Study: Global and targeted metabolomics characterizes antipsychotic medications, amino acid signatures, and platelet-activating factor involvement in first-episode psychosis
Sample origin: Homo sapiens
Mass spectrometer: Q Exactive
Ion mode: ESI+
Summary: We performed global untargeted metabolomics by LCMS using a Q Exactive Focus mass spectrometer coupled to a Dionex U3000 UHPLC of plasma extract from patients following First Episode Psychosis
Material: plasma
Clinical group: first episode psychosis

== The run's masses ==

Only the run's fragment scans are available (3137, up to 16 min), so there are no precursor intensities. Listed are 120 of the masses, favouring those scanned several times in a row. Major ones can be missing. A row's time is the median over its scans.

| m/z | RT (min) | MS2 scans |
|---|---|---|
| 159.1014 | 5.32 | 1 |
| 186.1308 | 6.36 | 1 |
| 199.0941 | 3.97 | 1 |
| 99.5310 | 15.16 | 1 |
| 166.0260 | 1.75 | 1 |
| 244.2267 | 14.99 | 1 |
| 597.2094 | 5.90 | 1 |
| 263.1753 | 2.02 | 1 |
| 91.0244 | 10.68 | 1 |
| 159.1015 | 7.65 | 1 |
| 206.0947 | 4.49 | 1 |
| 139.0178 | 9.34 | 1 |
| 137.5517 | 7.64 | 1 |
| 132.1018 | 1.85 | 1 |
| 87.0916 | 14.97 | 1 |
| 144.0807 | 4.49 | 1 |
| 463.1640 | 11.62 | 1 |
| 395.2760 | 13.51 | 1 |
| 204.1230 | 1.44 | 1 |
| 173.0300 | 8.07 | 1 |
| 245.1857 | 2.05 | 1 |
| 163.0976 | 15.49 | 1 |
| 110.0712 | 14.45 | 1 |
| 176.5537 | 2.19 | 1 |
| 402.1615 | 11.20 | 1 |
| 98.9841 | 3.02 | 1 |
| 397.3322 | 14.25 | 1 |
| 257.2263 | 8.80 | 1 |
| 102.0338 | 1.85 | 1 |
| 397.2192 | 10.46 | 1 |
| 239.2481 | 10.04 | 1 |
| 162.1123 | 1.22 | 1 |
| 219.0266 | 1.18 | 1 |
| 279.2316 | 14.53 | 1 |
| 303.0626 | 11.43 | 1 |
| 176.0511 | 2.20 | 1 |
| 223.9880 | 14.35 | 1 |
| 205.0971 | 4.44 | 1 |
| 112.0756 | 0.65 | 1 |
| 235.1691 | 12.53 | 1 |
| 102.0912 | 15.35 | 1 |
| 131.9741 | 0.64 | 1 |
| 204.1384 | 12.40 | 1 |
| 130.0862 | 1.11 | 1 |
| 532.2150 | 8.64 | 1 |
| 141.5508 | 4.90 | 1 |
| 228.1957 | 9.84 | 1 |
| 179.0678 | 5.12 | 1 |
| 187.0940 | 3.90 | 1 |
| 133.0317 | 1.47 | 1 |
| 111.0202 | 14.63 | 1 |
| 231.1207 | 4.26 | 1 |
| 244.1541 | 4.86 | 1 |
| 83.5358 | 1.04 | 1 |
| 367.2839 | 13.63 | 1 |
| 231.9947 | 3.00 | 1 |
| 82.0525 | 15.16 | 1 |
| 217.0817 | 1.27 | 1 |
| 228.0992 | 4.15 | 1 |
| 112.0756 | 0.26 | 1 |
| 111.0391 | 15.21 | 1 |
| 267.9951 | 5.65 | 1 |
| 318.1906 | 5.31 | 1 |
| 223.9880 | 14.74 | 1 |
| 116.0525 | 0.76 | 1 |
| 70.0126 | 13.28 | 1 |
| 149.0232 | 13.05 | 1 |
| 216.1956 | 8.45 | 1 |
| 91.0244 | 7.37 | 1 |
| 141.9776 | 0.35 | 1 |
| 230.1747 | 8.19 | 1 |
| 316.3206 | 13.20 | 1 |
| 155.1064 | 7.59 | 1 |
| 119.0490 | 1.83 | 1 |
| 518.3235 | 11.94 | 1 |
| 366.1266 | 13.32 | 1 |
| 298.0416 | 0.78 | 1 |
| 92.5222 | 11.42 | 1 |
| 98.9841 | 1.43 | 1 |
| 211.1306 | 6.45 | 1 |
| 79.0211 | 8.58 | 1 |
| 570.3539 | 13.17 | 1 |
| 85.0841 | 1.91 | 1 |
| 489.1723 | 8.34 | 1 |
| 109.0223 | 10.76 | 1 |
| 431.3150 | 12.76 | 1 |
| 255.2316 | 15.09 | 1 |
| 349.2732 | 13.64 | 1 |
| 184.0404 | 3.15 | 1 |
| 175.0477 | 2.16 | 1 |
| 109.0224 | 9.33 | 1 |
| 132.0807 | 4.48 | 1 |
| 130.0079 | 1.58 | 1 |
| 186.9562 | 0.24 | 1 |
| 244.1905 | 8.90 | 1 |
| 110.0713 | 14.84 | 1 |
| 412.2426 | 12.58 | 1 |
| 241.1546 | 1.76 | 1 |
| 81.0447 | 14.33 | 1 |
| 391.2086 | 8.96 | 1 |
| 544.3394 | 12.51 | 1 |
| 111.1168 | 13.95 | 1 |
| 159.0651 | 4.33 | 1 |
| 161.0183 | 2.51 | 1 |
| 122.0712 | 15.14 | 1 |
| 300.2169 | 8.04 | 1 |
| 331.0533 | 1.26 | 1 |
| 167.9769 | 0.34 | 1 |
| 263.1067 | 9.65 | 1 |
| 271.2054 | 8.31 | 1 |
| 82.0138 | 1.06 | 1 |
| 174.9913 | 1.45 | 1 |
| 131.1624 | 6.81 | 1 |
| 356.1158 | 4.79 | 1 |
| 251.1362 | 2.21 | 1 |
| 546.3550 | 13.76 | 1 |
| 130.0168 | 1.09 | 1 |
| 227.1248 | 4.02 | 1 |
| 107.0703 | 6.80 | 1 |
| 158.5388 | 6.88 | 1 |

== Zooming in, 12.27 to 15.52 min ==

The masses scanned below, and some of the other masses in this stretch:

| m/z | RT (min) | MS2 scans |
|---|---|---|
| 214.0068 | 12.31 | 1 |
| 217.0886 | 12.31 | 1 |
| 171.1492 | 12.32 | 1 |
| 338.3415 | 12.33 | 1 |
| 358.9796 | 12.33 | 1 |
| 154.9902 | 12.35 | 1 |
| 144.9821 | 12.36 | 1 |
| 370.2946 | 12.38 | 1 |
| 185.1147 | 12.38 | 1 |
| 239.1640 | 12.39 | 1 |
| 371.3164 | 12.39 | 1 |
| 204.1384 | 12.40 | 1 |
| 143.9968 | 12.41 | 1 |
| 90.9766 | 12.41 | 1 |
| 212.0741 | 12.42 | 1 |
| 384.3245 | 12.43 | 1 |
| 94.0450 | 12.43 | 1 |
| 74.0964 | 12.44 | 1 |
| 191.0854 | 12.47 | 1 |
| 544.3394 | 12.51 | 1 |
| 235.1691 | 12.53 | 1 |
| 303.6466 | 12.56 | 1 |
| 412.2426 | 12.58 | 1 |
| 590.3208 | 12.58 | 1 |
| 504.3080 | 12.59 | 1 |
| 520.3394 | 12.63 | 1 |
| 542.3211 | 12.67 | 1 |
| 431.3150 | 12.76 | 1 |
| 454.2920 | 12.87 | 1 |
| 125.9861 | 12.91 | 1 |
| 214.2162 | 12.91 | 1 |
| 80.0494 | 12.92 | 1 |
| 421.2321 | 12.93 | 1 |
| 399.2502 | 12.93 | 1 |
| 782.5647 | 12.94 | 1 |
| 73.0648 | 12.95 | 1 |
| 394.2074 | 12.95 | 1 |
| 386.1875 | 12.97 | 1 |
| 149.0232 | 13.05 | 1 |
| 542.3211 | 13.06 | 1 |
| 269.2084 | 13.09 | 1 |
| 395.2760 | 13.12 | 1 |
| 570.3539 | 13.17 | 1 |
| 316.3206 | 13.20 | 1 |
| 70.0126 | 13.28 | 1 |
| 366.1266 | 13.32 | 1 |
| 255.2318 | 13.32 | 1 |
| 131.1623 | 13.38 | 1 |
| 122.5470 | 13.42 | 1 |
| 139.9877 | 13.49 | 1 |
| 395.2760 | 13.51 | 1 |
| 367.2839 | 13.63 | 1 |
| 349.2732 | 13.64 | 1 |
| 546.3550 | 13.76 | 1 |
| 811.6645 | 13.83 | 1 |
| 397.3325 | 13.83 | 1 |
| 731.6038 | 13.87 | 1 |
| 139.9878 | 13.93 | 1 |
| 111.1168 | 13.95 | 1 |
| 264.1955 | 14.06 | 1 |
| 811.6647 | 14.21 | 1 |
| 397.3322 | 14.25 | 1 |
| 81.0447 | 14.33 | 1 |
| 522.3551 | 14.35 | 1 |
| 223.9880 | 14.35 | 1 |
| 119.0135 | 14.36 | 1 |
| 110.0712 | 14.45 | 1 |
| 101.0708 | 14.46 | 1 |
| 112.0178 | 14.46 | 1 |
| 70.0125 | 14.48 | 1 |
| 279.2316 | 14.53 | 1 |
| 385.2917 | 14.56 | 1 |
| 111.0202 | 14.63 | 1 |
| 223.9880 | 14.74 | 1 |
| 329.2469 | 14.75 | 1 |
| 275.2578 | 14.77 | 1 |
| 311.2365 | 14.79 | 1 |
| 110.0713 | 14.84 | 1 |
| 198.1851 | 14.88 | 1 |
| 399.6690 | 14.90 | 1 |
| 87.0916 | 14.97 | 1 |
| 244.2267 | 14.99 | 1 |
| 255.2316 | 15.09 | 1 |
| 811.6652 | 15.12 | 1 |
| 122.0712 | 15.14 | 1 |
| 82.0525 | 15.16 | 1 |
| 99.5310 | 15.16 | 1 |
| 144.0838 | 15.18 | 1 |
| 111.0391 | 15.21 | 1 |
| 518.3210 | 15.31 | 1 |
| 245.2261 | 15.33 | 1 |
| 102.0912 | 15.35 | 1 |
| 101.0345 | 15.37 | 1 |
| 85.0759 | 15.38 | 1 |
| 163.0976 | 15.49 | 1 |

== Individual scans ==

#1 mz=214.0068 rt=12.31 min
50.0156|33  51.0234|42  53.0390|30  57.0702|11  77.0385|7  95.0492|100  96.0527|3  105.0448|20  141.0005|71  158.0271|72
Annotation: No confident formula. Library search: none.

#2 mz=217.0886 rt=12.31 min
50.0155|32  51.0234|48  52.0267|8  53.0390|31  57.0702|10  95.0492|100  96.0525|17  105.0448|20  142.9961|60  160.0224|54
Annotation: Fragments with one fitting formula: 57.0702 C4H9+, 53.0390 C4H5+, 51.0234 C4H3+. No confident formula. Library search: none.

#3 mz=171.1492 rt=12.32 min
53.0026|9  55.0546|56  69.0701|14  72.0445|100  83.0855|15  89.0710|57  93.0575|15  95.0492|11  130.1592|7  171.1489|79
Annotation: C9H19N2O+; most likely C9H18N2O as [M+H]+. No structure assigned. A better scan would help confirm this.
Assigned peaks:
53.0026: C3HO+
55.0546: C4H7+
69.0701: C5H9+
72.0445: C3H6NO+
83.0855: C6H11+
89.0710: C3H9N2O+
93.0575: C6H7N+•
171.1489: precursor
Ranked candidates for C9H18N2O [M+H]+:
28% 3-Cyclohexyl-1,1-dimethylurea, CN(C)C(=O)NC1CCCCC1
3% N,N,4,4,6-pentamethyl-5,6-dihydro-1,3-oxazin-2-amine, CC1CC(C)(C)N=C(N(C)C)O1
69% not listed

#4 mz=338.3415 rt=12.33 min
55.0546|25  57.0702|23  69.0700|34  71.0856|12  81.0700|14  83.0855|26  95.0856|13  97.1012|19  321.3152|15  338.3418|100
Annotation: Lipid FA 22:1 amide (C22H43NO, [M+H]+), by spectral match. (fatty acid amide).
Assigned peaks:
55.0546: C4H7+
57.0702: C4H9+
69.0700: C5H9+
71.0856: C5H11+
81.0700: C6H9+
83.0855: C6H11+
95.0856: C7H11+
97.1012: C7H13+
321.3152: C22H41O+
338.3418: precursor

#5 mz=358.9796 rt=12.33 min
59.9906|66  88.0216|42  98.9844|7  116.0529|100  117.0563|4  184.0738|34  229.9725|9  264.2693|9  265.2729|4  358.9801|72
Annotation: Ranked ion formulas (unconfirmed): C11H12BrN4O3S+, score 0.10. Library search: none.

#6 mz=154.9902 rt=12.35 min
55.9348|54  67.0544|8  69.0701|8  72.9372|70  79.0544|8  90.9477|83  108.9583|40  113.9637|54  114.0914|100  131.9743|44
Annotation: Likely inorganic or metal-containing ion.

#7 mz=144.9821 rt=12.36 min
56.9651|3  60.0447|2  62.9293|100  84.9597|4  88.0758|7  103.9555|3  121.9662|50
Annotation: Likely inorganic or metal-containing ion.

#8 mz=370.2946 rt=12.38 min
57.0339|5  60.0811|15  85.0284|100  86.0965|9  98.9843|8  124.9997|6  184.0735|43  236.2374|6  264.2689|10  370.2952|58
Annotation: [M+H]+ of CAR 14:1, C21H39NO4 (rule-based lipid annotation).
Assigned peaks:
57.0339: C3H5O+
60.0811: C3H10N+
85.0284: C4H5O2+
86.0965: C5H12N+
236.2374: C16H30N+
264.2689: C18H34N+
370.2952: precursor

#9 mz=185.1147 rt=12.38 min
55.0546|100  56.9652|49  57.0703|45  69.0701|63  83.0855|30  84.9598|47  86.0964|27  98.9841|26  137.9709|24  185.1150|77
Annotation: Tentative composition C13H14N+. The selected precursor is its M+1 isotope peak.

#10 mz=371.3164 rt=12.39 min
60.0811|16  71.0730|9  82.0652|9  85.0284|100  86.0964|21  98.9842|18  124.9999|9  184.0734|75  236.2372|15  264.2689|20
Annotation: Fragments with one fitting formula: 86.0964 C5H12N+, 85.0284 C4H5O2+, 82.0652 C5H8N+, 60.0811 C3H10N+. Commonly read as 85.0284 (the acylcarnitine marker), though other structures fit. No confident formula. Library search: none.

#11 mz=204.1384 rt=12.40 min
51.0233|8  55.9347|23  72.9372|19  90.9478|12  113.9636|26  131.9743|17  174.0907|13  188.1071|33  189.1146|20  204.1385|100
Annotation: Tentative composition C13H18NO+. This spectrum alone may not be enough to confirm it.

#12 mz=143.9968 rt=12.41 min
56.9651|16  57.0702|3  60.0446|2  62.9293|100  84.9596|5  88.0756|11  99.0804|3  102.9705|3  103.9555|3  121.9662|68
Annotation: Likely inorganic or metal-containing ion.

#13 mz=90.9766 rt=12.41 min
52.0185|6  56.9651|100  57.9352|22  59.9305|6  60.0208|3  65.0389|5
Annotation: Likely salt cluster ion.

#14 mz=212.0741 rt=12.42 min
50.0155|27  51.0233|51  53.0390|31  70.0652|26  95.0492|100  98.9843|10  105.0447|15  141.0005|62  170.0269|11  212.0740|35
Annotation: Tentative composition C10H14NO2S+.
Assigned peaks:
50.0155: C4H2+•
51.0233: C4H3+
53.0390: C4H5+
70.0652: C4H8N+
95.0492: C6H7O+
141.0005: C6H5O2S+
170.0269: C7H8NO2S+
212.0740: precursor
Ranked candidates for C10H13NO2S [M+H]+:
44% 1-(benzenesulfonyl)pyrrolidine, O=S(=O)(c1ccccc1)N1CCCC1
56% not listed

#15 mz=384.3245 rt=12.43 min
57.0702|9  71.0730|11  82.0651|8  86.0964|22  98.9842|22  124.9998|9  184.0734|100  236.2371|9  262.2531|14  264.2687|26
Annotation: Fragments with one fitting formula: 86.0964 C5H12N+, 82.0651 C5H8N+, 57.0702 C4H9+. No confident formula. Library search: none.

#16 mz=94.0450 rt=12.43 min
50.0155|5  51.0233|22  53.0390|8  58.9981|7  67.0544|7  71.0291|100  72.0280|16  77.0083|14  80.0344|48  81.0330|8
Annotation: No confident formula. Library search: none.

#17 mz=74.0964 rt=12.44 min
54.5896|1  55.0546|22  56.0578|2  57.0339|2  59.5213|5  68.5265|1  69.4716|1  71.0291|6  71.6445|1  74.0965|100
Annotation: Tentative composition C4H12N+.

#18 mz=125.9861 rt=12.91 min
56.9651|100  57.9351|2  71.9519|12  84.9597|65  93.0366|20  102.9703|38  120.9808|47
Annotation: Likely inorganic or metal-containing ion.

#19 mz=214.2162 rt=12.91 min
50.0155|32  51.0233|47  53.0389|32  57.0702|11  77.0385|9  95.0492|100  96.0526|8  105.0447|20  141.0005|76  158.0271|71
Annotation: Tentative composition C13H28NO+.

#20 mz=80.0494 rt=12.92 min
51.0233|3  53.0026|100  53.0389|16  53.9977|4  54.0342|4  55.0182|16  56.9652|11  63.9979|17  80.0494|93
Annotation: Tentative composition C5H6N+. This spectrum alone may not be enough to confirm it. Some main peaks are unassigned, so the spectrum may be mixed.

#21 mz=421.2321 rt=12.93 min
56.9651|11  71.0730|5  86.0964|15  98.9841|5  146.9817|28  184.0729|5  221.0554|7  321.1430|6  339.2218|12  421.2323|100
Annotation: Fragments with one fitting formula: 86.0964 C5H12N+. No confident formula. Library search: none.

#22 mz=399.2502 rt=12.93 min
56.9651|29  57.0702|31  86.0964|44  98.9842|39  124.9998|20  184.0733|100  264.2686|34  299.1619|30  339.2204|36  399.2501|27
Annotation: Fragments with one fitting formula: 86.0964 C5H12N+, 57.0702 C4H9+. No confident formula. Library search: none.

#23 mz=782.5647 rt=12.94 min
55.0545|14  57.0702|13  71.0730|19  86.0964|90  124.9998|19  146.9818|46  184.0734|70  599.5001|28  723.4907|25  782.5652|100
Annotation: C42H82NNaO8P+; most likely C42H82NO8P as [M+Na]+. No structure assigned. Likely class: Glycerophospholipids.
Assigned peaks:
55.0545: C4H7+
57.0702: C4H9+
86.0964: C5H12N+
146.9818: C2H5NaO4P+
723.4907: C39H73NaO8P+
782.5652: precursor

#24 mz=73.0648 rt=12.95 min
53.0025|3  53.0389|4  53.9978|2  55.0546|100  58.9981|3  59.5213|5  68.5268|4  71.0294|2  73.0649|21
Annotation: C4H9O+; most likely C4H8O as [M+H]+. No structure assigned.
Assigned peaks:
55.0546: C4H7+
73.0649: precursor
Ranked candidates for C4H8O [M+H]+:
34% Tetrahydrofuran, C1CCOC1
8% Butanone, CCC(C)=O
6% 2-methylpropanal, CC(C)C=O
3% Cyclobutanol, OC1CCC1
49% not listed

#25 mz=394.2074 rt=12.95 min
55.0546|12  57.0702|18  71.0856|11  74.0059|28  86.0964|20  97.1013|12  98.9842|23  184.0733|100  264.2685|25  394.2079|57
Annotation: Fragments with one fitting formula: 97.1013 C7H13+, 86.0964 C5H12N+, 71.0856 C5H11+, 57.0702 C4H9+, 55.0546 C4H7+. No confident formula. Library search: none.

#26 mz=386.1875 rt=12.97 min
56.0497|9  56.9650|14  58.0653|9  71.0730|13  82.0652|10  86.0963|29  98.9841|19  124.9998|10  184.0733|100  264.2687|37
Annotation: Fragments with one fitting formula: 86.0963 C5H12N+, 82.0652 C5H8N+, 58.0653 C3H8N+, 56.0497 C3H6N+. No confident formula. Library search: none.

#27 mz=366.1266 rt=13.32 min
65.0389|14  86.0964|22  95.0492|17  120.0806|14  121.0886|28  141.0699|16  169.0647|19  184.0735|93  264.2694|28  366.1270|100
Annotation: Fragments with one fitting formula: 141.0699 C11H9+, 120.0806 C8H10N+, 86.0964 C5H12N+, 65.0389 C5H5+. Commonly read as 120.0806 (phenylalanine immonium), though other structures fit. No confident formula. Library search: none.

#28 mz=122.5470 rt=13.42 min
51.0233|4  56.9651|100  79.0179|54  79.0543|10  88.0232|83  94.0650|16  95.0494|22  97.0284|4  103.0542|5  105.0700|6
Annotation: No confident formula. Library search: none.

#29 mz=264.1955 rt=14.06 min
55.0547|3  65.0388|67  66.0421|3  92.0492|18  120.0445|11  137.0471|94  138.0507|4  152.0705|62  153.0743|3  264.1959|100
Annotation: Ion formula C16H26NO2+; adduct and structure open. Likely class: Benzene and substituted derivatives.
Assigned peaks:
65.0388: C5H5+
92.0492: C6H6N+
120.0445: C7H6NO+
137.0471: C7H7NO2+•
152.0705: C8H10NO2+
264.1959: precursor

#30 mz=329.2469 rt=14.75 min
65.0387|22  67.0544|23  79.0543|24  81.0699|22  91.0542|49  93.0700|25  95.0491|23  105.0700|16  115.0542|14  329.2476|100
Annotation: Tentative: FA 22:6 (C22H32O2, [M+H]+). Class: fatty acid.
Assigned peaks:
67.0544: C5H7+
79.0543: C6H7+
81.0699: C6H9+
91.0542: C7H7+
93.0700: C7H9+
95.0491: C6H7O+
105.0700: C8H9+
329.2476: precursor

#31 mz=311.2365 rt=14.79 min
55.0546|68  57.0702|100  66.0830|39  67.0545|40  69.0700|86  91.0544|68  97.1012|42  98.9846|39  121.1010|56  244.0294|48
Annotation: Appears at about the same time as scan 30, and together they fit one molecule, C22H32O2, as [M+H]+ there and [M+H-H2O]+ here. That would make the ion C22H31O+.
Assigned peaks:
55.0546: C4H7+
57.0702: C4H9+
67.0545: C5H7+
69.0700: C5H9+
91.0544: C7H7+
97.1012: C7H13+
121.1010: C9H13+

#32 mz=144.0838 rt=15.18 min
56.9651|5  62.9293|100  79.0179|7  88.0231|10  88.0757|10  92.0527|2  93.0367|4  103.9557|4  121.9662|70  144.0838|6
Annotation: No confident formula. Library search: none.

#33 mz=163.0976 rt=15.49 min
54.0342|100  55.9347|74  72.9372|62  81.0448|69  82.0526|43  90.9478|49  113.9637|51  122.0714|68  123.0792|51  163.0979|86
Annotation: Ion formula C8H11N4+; adduct and structure open.
Assigned peaks:
54.0342: C3H4N+
81.0448: C4H5N2+
122.0714: C6H8N3+
123.0792: C6H9N3+•
163.0979: precursor

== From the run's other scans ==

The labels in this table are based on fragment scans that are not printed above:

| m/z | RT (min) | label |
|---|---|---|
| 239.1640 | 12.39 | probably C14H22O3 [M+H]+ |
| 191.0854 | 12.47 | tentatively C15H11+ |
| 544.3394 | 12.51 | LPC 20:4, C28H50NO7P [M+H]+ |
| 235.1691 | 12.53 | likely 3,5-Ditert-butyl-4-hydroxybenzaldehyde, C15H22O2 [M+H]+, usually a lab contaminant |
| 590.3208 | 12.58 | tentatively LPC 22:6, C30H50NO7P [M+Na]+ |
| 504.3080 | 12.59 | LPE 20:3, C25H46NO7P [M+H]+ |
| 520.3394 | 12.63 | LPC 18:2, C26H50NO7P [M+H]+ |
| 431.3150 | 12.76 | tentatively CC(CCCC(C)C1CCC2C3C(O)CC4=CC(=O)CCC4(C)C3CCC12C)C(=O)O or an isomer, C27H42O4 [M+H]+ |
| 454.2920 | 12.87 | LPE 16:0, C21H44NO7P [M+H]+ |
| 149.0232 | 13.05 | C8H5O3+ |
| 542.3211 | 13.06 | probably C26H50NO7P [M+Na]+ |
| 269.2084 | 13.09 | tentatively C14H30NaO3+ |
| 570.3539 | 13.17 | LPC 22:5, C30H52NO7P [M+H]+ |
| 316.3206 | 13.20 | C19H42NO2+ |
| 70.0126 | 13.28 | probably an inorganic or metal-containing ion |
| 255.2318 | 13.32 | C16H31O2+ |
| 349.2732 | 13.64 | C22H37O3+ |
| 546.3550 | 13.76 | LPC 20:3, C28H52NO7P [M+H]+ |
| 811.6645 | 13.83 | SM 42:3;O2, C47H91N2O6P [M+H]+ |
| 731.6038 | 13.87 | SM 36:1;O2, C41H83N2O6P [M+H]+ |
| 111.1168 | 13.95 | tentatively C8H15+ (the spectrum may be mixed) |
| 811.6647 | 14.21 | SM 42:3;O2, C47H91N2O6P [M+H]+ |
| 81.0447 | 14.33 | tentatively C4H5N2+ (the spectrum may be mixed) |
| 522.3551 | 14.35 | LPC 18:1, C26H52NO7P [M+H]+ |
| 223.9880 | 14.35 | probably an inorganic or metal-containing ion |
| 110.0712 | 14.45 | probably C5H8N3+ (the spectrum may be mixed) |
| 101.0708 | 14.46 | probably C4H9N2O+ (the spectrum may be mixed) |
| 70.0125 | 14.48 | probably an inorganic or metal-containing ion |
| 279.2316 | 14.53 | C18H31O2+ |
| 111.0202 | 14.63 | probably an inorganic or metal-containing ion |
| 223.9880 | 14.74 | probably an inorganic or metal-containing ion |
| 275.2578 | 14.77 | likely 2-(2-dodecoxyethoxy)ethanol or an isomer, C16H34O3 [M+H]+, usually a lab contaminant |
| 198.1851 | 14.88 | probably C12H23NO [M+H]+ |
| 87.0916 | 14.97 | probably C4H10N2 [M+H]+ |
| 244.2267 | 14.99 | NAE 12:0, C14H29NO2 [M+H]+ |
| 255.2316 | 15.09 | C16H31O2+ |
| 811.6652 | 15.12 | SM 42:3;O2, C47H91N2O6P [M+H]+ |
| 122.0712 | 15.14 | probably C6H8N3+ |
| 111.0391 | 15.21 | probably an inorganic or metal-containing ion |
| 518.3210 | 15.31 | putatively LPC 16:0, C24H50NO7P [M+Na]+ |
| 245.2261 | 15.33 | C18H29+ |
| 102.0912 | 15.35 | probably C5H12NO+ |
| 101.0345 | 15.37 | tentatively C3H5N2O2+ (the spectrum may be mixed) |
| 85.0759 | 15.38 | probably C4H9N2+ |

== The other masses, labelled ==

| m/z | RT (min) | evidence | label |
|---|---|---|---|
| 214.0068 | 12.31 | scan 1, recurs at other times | unknown (perhaps background, or a peak's tail) |
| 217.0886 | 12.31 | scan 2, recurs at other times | unknown (perhaps background, or a peak's tail) |
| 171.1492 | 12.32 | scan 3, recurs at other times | probably C9H18N2O [M+H]+ (perhaps background, or a peak's tail) |
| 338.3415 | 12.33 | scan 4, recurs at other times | putatively FA 22:1 amide, C22H43NO [M+H]+, usually a lab contaminant (perhaps background, or a peak's tail) |
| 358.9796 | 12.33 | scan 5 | unknown |
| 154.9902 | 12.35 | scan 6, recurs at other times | probably an inorganic or metal-containing ion (perhaps background, or a peak's tail) |
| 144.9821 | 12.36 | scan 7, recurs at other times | probably an inorganic or metal-containing ion (perhaps background, or a peak's tail) |
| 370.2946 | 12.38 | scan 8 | CAR 14:1, C21H39NO4 [M+H]+ |
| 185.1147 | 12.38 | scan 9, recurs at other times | perhaps an isotope peak of C13H14N+ (perhaps background, or a peak's tail) |
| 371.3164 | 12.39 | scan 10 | unknown |
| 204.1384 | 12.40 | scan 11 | tentatively C13H18NO+ |
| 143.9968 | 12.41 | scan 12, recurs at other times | probably an inorganic or metal-containing ion (perhaps background, or a peak's tail) |
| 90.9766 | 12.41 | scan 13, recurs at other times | probably a salt cluster ion (perhaps background, or a peak's tail) |
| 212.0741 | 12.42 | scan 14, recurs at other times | tentatively C10H14NO2S+ (perhaps background, or a peak's tail) |
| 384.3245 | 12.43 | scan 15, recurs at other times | unknown (perhaps background, or a peak's tail) |
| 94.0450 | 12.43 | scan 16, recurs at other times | unknown (perhaps background, or a peak's tail) |
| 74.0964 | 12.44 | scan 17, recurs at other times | tentatively C4H12N+ (perhaps background, or a peak's tail) |
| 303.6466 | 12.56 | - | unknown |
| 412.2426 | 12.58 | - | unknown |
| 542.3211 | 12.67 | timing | probably [M+Na]+ of the molecule that gives 520.3394 (LPC 18:2) |
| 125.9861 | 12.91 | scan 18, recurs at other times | probably an inorganic or metal-containing ion (perhaps background, or a peak's tail) |
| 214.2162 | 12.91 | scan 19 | tentatively C13H28NO+ |
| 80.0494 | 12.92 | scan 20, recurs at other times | tentatively C5H6N+ (the spectrum may be mixed) (perhaps background, or a peak's tail) |
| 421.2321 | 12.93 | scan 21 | unknown |
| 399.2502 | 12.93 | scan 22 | unknown |
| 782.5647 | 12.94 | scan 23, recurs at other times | probably C42H82NO8P [M+Na]+ (perhaps background, or a peak's tail) |
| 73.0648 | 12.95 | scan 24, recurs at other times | probably C4H8O [M+H]+ (perhaps background, or a peak's tail) |
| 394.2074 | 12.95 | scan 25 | unknown |
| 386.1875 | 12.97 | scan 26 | unknown |
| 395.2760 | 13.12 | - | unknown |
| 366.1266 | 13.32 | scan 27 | unknown |
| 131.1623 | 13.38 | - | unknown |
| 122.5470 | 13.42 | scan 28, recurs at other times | unknown (perhaps background, or a peak's tail) |
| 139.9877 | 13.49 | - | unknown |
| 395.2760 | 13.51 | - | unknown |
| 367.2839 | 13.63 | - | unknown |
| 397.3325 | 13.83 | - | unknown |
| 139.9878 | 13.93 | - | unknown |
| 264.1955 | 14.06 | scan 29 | C16H26NO2+ |
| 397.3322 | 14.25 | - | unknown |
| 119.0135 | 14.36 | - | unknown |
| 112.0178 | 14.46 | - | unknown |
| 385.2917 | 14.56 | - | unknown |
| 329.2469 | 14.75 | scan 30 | tentatively FA 22:6 or an isomer, C22H32O2 [M+H]+ |
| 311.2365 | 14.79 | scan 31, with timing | probably [M+H-H2O]+ of the molecule that gives 329.2469 (tentatively FA 22:6 or an isomer) |
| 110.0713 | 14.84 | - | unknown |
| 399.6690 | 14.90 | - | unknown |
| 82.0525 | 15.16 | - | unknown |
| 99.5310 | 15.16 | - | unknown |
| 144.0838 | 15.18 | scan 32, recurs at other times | unknown (perhaps background, or a peak's tail) |
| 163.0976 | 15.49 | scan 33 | C8H11N4+ |

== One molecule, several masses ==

- At 12.63 min, 2 masses probably come from one molecule, LPC 18:2 (C26H50NO7P): 520.3394 [M+H]+ and 542.3211 [M+Na]+.
- At 14.75 min, 2 masses probably come from one molecule, tentatively FA 22:6 or an isomer (C22H32O2): 329.2469 [M+H]+ and 311.2365 [M+H-H2O]+.